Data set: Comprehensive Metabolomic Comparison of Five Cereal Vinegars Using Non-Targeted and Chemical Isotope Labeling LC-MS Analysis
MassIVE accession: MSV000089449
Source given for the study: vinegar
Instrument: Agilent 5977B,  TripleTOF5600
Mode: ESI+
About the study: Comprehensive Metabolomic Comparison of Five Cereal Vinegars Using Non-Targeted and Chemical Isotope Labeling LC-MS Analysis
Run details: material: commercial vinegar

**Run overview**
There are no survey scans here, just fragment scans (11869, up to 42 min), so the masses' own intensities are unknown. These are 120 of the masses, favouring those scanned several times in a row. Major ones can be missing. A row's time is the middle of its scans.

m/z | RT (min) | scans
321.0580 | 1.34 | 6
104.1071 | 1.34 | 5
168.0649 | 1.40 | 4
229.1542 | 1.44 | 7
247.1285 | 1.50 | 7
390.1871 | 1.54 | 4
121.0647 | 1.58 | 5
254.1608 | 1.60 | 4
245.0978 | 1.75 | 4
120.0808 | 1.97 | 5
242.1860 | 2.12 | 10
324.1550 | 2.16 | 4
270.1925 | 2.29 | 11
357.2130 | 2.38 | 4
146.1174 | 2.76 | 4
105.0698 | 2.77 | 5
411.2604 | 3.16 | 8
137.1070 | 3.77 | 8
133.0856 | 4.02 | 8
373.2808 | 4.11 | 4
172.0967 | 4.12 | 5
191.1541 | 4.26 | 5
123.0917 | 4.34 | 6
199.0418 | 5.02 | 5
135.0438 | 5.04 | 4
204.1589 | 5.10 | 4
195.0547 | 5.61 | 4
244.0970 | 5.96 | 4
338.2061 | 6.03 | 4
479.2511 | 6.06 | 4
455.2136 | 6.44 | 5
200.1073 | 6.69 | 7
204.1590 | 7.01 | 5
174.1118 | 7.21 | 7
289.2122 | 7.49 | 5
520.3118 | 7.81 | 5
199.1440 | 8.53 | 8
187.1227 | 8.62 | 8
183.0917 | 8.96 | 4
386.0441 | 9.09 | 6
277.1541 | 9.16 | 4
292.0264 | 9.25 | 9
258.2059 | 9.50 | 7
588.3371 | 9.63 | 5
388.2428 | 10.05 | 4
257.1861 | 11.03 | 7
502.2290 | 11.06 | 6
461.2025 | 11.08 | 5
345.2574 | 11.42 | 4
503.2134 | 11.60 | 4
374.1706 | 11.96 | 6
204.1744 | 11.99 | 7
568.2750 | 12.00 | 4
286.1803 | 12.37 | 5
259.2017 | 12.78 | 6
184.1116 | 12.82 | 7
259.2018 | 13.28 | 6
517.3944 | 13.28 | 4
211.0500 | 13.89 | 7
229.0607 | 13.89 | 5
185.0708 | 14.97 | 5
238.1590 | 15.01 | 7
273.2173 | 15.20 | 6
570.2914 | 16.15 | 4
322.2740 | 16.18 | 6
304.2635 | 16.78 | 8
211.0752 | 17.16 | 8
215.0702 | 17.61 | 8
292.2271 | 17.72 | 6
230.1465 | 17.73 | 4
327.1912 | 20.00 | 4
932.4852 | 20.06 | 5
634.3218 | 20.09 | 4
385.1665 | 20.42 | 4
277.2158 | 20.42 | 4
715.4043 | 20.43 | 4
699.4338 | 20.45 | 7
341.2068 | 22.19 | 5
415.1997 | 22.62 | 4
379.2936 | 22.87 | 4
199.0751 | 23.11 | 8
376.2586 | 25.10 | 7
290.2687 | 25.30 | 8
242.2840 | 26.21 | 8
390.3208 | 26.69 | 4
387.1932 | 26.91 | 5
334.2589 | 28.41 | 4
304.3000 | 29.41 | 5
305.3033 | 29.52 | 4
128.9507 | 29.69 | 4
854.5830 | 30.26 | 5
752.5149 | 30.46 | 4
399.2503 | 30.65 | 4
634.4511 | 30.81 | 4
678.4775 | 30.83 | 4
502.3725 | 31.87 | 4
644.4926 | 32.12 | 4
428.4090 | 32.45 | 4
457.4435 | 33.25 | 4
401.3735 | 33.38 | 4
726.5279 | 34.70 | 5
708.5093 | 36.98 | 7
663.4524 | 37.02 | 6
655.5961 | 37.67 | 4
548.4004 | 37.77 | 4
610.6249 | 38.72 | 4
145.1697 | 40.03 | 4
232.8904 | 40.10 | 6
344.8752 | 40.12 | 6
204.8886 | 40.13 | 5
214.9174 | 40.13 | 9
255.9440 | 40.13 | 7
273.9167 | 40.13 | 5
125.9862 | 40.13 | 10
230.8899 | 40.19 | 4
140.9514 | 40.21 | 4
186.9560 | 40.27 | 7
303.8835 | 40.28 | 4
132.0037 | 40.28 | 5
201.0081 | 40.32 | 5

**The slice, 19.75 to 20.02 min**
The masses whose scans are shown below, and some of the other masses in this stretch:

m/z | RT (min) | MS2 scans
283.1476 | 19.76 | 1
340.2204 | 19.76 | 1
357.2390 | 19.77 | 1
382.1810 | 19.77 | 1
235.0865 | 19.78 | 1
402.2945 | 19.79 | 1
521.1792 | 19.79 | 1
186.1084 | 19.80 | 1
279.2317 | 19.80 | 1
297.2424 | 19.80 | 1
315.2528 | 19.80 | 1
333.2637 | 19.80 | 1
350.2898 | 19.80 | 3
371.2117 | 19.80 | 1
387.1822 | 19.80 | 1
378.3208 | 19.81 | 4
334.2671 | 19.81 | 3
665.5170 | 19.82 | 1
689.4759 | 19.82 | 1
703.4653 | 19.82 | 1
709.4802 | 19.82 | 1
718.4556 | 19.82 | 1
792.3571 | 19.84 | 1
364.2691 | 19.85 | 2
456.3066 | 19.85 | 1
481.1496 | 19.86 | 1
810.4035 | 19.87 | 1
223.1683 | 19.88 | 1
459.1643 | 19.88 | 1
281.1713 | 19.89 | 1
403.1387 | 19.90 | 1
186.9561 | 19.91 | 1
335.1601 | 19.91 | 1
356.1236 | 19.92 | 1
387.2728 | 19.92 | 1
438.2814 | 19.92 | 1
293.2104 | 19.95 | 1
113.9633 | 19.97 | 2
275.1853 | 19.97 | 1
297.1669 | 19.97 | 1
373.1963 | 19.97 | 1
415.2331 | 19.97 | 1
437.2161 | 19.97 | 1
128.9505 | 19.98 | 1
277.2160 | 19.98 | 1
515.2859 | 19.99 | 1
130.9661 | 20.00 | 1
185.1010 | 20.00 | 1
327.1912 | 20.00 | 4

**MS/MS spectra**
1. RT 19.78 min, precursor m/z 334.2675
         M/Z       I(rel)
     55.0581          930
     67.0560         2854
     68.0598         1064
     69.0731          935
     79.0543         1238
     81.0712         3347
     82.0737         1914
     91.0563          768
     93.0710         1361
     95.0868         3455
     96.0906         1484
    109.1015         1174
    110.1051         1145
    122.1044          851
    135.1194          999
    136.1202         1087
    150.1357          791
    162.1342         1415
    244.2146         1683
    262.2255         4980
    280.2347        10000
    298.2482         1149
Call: Losses from the precursor: 2 H2O to 298.2482. Small ions: 109.1015 C8H13+, 95.0868 C7H11+, 93.0710 C7H9+, 81.0712 C6H9+, 79.0543 C6H7+.

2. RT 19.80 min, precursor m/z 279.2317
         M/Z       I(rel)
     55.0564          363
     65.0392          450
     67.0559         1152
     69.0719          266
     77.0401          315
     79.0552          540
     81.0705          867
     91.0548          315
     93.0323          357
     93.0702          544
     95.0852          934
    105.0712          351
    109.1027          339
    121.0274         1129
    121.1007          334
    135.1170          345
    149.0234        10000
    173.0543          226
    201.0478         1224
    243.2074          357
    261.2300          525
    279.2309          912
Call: The ion is C18H31O2+. Possibly formed in the source. Much of the strong signal is not assigned to this ion.

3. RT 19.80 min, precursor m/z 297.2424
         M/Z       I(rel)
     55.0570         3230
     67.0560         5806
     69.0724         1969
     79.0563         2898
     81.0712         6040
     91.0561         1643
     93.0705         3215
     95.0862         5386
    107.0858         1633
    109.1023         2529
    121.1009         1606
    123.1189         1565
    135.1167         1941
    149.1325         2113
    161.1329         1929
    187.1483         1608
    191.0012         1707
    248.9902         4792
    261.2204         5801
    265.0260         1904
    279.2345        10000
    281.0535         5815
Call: The ion is C18H33O3+.

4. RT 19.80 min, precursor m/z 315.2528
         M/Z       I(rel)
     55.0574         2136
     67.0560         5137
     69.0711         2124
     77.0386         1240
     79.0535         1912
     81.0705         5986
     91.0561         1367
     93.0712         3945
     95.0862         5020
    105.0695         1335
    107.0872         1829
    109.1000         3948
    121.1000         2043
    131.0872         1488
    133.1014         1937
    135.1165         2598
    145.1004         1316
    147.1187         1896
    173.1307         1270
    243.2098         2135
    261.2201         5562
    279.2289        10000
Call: Ion C18H35O4+, likely [M+H]+ of C18H34O4; structure open.
Fragment ions:
261.2201 C18H29O+ loss of 3 H2O
243.2098 C18H27+
145.1004 C11H13+
135.1165 C10H15+
133.1014 C10H13+
121.1000 C9H13+
109.1000 C8H13+
105.0695 C8H9+
95.0862 C7H11+
93.0712 C7H9+
81.0705 C6H9+
79.0535 C6H7+
77.0386 C6H5+
69.0711 C5H9+

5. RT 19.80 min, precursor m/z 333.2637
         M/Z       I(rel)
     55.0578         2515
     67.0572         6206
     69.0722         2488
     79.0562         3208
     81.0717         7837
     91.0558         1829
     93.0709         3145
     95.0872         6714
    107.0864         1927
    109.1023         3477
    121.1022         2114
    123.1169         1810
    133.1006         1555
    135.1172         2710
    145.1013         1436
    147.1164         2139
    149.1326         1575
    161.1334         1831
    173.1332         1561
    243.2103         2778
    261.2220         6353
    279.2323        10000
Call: Ion formula probably C18H37O5+. This ion alone may not settle the call.
Fragment ions:
279.2323 C18H31O2+ loss of 3 H2O
261.2220 C18H29O+
243.2103 C18H27+
173.1332 C13H17+
161.1334 C12H17+
149.1326 C11H17+
147.1164 C11H15+
145.1013 C11H13+
135.1172 C10H15+
133.1006 C10H13+
123.1169 C9H15+
121.1022 C9H13+
109.1023 C8H13+
107.0864 C8H11+
93.0709 C7H9+

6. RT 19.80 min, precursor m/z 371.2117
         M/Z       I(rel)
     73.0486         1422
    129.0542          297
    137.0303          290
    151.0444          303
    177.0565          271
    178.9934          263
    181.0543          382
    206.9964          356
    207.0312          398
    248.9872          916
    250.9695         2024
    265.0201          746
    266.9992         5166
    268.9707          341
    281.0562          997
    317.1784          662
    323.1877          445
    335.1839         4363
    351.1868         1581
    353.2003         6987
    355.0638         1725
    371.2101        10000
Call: Reads as siloxane background ion.

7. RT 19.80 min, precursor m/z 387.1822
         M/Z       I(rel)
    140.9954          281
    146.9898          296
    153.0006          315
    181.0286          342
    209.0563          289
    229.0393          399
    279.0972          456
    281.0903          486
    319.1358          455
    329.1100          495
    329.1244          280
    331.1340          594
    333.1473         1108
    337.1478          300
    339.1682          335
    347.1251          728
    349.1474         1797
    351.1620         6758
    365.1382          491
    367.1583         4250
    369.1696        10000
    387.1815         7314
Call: Formula C20H23FN4O3 ([M+H]+), rings plus double bonds: 11. No structure assigned.
Fragment ions:
387.1815 precursor
369.1696 C20H22FN4O2+ loss of H2O
351.1620 C20H20FN4O+ loss of 2 H2O
319.1358 C19H16FN4+
281.0903 C16H13N2O3+

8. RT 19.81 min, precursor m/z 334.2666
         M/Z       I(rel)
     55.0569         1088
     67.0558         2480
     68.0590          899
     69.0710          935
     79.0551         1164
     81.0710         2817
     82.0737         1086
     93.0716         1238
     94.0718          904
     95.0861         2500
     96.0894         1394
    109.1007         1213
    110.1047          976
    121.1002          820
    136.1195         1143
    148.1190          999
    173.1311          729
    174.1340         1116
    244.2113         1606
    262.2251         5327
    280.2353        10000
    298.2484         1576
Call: Losses from the precursor: 3 H2O to 280.2353. Small ions: 95.0861 C7H11+, 81.0710 C6H9+, 79.0551 C6H7+, 69.0710 C5H9+.

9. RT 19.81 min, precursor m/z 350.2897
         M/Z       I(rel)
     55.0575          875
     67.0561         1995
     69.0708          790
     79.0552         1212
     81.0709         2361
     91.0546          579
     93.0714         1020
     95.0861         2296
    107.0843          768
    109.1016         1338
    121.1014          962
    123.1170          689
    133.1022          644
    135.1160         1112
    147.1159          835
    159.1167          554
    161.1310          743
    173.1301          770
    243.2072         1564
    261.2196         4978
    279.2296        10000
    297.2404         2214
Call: Ion C18H40NO5+, likely [M+NH4]+ of C18H36O5; structure open.
Chance of each structure for C18H36O5 [M+NH4]+:
Isophloionolic acid, O=C(O)CCCCCCCC(O)C(O)CCCCCCCCO 19%
not listed 81%
Fragment ions:
297.2404 C18H33O3+ loss of 2 H2O + NH3
261.2196 C18H29O+
159.1167 C12H15+
147.1159 C11H15+
135.1160 C10H15+
133.1022 C10H13+
123.1170 C9H15+
121.1014 C9H13+
109.1016 C8H13+
107.0843 C8H11+
95.0861 C7H11+
91.0546 C7H7+
81.0709 C6H9+
79.0552 C6H7+
69.0708 C5H9+

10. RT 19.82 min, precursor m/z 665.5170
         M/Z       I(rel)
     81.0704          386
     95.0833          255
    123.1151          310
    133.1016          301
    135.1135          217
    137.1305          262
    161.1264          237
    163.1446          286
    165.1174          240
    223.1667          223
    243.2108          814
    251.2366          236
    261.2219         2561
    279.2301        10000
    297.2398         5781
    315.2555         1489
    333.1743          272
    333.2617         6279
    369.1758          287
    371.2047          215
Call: Elutes with scan 9, and together they fit one molecule, C18H36O5, as [M+NH4]+ there and [2M+H]+ here. That would make the ion C36H73O10+.
Fragment ions:
333.2617 C18H37O5+
315.2555 C18H35O4+
279.2301 C18H31O2+
261.2219 C18H29O+
243.2108 C18H27+

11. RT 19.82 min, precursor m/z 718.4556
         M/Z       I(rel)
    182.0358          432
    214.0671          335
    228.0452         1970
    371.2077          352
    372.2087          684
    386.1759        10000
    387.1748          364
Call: Tentative formulas, best first: C37H70NO8P2+, score 0.11.

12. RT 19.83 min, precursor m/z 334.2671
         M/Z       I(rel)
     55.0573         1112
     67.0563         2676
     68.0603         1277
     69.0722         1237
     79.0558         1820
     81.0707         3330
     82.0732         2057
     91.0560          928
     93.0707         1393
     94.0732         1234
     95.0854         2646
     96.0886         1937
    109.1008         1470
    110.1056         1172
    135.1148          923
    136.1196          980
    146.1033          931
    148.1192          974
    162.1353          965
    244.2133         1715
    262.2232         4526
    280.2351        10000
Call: Losses from the precursor: 3 H2O to 280.2351. Small ions: 109.1008 C8H13+, 95.0854 C7H11+, 93.0707 C7H9+, 81.0707 C6H9+.

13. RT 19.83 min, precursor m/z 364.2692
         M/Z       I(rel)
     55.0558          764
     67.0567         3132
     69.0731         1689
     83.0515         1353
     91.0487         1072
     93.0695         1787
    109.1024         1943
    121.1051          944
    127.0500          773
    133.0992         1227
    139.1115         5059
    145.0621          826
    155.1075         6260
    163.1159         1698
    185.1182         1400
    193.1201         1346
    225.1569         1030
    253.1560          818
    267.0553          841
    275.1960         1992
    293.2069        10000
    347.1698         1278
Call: Ion C18H38NO6+, likely [M+NH4]+ of C18H34O6; structure open. Much of the strong signal is not assigned to this ion.

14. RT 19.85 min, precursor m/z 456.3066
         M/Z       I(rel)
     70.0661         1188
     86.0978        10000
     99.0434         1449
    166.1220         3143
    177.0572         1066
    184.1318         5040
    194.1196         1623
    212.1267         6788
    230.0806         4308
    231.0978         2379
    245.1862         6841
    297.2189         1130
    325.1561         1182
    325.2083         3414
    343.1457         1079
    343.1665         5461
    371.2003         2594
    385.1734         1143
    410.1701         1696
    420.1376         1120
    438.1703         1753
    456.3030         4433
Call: Ion formula probably C23H42N3O6+.

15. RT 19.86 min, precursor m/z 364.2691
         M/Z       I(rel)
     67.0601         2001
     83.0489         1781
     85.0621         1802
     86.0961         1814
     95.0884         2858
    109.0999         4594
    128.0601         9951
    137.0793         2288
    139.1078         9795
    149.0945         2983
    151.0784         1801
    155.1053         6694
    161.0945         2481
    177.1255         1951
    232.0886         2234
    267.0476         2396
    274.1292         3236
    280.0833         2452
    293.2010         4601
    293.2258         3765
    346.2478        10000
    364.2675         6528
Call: Ion formula probably C18H38NO6+. This scan alone may not settle the call.

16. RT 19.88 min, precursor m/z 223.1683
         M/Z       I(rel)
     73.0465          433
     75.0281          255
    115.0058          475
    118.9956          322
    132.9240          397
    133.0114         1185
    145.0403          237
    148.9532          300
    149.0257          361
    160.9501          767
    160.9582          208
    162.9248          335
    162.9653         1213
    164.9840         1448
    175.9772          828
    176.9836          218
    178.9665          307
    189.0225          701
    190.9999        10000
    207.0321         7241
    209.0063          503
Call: Ion formula probably C14H23O2+. This spectrum alone may not be enough to confirm it. Much of the strong signal is not assigned to this ion.

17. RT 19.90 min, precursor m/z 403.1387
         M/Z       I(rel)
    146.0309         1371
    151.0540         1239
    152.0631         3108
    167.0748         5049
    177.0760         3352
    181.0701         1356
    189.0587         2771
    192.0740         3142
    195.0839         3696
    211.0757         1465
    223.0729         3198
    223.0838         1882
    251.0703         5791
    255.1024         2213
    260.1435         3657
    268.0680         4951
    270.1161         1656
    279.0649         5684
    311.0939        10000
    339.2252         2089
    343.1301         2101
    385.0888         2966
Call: Tentative formulas, best first: C20H21F2N4OS+, score 0.90. The first would be C20H20F2N4OS as [M+H]+. Assuming C20H21F2N4OS+: fragments: 343.1301 C19H20FN2OS+, 311.0939 C16H15N4OS+, 268.0680 C15H8F2N3+, 251.0703 C14H13F2S+, 223.0729 C8H13F2N2OS+, 195.0839 C11H15OS+, 167.0748 C4H9F2N4O+, 151.0540 C12H7+.

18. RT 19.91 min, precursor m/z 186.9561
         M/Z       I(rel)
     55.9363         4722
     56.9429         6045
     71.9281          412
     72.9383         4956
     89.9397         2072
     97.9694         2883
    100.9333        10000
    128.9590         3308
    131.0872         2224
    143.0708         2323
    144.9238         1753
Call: Reads as inorganic or metal-containing ion.

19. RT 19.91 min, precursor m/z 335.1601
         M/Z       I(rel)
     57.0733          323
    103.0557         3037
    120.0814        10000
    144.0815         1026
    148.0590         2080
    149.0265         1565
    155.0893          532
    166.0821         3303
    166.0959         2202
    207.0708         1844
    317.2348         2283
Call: Small ions: 144.0815 C10H10N+, 120.0814 C8H10N+. Commonly read as 120.0814 (phenylalanine immonium), though other structures fit.

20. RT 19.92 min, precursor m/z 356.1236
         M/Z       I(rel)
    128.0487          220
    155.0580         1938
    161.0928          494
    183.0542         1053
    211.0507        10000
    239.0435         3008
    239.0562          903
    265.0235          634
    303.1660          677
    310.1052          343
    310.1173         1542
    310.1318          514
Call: Ion C18H18N3O5+, likely [M+H]+ of C18H17N3O5; structure open.
Chance of each structure for C18H17N3O5 [M+H]+:
CC(C)C(NC(=O)c1c2nc3ccccc3oc-2cc(=O)c1N)C(=O)O (in silico) 10%
CC(C)C(NC(=O)c1cc(O)cc2nc3c(O)cccc3nc12)C(=O)O (in silico) 7%
not listed 83%
Fragment ions:
310.1173 C17H16N3O3+ loss of CH2O2
239.0435 C13H7N2O3+
211.0507 C12H7N2O2+
183.0542 C11H7N2O+

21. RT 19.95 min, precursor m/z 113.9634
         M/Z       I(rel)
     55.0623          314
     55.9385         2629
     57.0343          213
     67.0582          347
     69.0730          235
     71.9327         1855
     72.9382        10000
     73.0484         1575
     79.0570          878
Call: Reads as inorganic or metal-containing ion.

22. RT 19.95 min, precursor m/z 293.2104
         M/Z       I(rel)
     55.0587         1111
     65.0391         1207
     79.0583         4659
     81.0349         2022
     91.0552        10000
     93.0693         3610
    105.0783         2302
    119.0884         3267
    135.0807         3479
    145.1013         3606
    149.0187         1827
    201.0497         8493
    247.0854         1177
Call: Ion formula probably C18H29O3+.

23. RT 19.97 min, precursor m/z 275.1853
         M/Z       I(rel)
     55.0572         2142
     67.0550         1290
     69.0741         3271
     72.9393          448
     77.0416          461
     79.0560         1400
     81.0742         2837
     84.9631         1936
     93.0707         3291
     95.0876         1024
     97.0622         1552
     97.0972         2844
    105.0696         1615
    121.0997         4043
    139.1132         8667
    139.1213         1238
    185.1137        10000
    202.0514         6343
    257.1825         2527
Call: Ion formula probably C14H27O5+. Much of the strong signal is not assigned to this ion.

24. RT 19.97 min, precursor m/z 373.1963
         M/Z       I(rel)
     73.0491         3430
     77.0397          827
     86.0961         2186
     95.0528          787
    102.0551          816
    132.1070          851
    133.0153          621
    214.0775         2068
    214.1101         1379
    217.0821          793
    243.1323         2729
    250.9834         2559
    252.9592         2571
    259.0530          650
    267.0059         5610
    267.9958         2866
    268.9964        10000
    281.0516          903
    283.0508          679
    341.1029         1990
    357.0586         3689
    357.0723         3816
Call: Small ions: 102.0551 C4H8NO2+, 86.0961 C5H12N+, 77.0397 C6H5+. Commonly read as 86.0961 (leucine or isoleucine immonium), though other structures fit.

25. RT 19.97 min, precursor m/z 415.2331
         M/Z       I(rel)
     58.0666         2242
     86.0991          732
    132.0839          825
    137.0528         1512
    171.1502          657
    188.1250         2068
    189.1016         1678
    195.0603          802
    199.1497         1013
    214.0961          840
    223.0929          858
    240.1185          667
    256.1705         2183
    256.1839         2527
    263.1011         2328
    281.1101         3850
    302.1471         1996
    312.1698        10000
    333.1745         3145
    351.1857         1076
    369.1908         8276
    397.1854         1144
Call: [M+H]+ of C22H30N4O4; a weak lead is Tentoxin, CC(C)CC1NC(=O)C(C)N(C)C(=O)CNC(=O)C(=Cc2ccccc2)N(C)C1=O or something close to it. Class: Carboxylic acids and derivatives.
Fragment ions:
369.1908 C20H25N4O3+ loss of C2H6O
312.1698 C18H22N3O2+
263.1011 C13H15N2O4+
256.1705 C17H22NO+
214.0961 C12H12N3O+
199.1497 C15H19+
189.1016 C11H13N2O+
171.1502 C9H19N2O+

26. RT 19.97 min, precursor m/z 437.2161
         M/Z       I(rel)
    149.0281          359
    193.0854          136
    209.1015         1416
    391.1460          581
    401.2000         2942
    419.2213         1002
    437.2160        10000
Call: Elutes with scan 25, and together they fit one molecule, C22H30N4O4, as [M+H]+ there and [M+Na]+ here. The ion is then C22H30N4NaO4+.

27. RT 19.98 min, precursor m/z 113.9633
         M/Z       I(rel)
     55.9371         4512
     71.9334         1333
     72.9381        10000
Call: Reads as inorganic or metal-containing ion.

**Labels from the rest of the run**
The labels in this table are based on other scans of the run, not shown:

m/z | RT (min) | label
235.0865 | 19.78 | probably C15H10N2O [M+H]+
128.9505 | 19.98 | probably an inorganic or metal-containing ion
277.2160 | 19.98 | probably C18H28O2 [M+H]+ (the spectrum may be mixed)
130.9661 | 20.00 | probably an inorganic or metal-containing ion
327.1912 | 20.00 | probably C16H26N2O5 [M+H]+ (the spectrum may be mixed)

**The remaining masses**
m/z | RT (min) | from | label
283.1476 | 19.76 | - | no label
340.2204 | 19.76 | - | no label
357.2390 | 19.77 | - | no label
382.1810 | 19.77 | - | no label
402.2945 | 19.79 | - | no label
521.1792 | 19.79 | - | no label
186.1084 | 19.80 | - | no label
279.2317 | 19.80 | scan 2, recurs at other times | probably C18H31O2+ (the spectrum may be mixed) (perhaps background, or a peak's tail)
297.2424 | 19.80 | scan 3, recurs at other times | probably C18H33O3+ (perhaps background, or a peak's tail)
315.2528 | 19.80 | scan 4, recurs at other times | probably C18H34O4 [M+H]+ (perhaps background, or a peak's tail)
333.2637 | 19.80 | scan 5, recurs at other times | tentatively C18H37O5+ (perhaps background, or a peak's tail)
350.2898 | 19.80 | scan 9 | probably C18H36O5 [M+NH4]+
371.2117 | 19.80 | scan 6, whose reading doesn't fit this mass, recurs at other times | no label (perhaps background, or a peak's tail)
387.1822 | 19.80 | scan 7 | probably C20H23FN4O3 [M+H]+
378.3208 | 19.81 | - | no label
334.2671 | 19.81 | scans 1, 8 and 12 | no label
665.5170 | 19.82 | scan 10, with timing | probably [2M+H]+ of the molecule that gives 350.2898 (C18H36O5)
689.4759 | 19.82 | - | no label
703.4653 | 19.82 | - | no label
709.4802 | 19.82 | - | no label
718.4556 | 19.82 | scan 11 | no label
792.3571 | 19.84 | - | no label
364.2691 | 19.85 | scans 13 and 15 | probably C18H34O6 [M+NH4]+ (the spectrum may be mixed)
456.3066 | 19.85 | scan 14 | tentatively C23H42N3O6+
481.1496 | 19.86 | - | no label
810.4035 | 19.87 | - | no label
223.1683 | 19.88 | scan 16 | tentatively C14H23O2+ (the spectrum may be mixed)
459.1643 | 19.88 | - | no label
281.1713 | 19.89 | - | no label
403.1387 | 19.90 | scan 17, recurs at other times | no label (perhaps background, or a peak's tail)
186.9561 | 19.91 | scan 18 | probably an inorganic or metal-containing ion
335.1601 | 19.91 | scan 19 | no label
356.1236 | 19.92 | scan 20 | probably C18H17N3O5 [M+H]+
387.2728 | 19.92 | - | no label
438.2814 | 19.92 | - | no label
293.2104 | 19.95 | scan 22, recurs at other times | tentatively C18H29O3+ (perhaps background, or a peak's tail)
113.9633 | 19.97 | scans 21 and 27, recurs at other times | probably an inorganic or metal-containing ion (perhaps background, or a peak's tail)
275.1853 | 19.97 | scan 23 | tentatively C14H27O5+ (the spectrum may be mixed)
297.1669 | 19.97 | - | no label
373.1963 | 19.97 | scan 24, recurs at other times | no label (perhaps background, or a peak's tail)
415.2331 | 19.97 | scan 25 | tentatively Tentoxin or an isomer, C22H30N4O4 [M+H]+
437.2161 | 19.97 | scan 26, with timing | probably [M+Na]+ of the molecule that gives 415.2331 (tentatively Tentoxin or an isomer)
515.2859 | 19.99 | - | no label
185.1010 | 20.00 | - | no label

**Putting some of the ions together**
- At 19.80 min, 2 masses probably come from one molecule, C18H36O5: 350.2898 [M+NH4]+ and 665.5170 [2M+H]+.
- At 19.97 min, 2 masses probably come from one molecule, tentatively Tentoxin or an isomer (C22H30N4O4): 415.2331 [M+H]+ and 437.2161 [M+Na]+.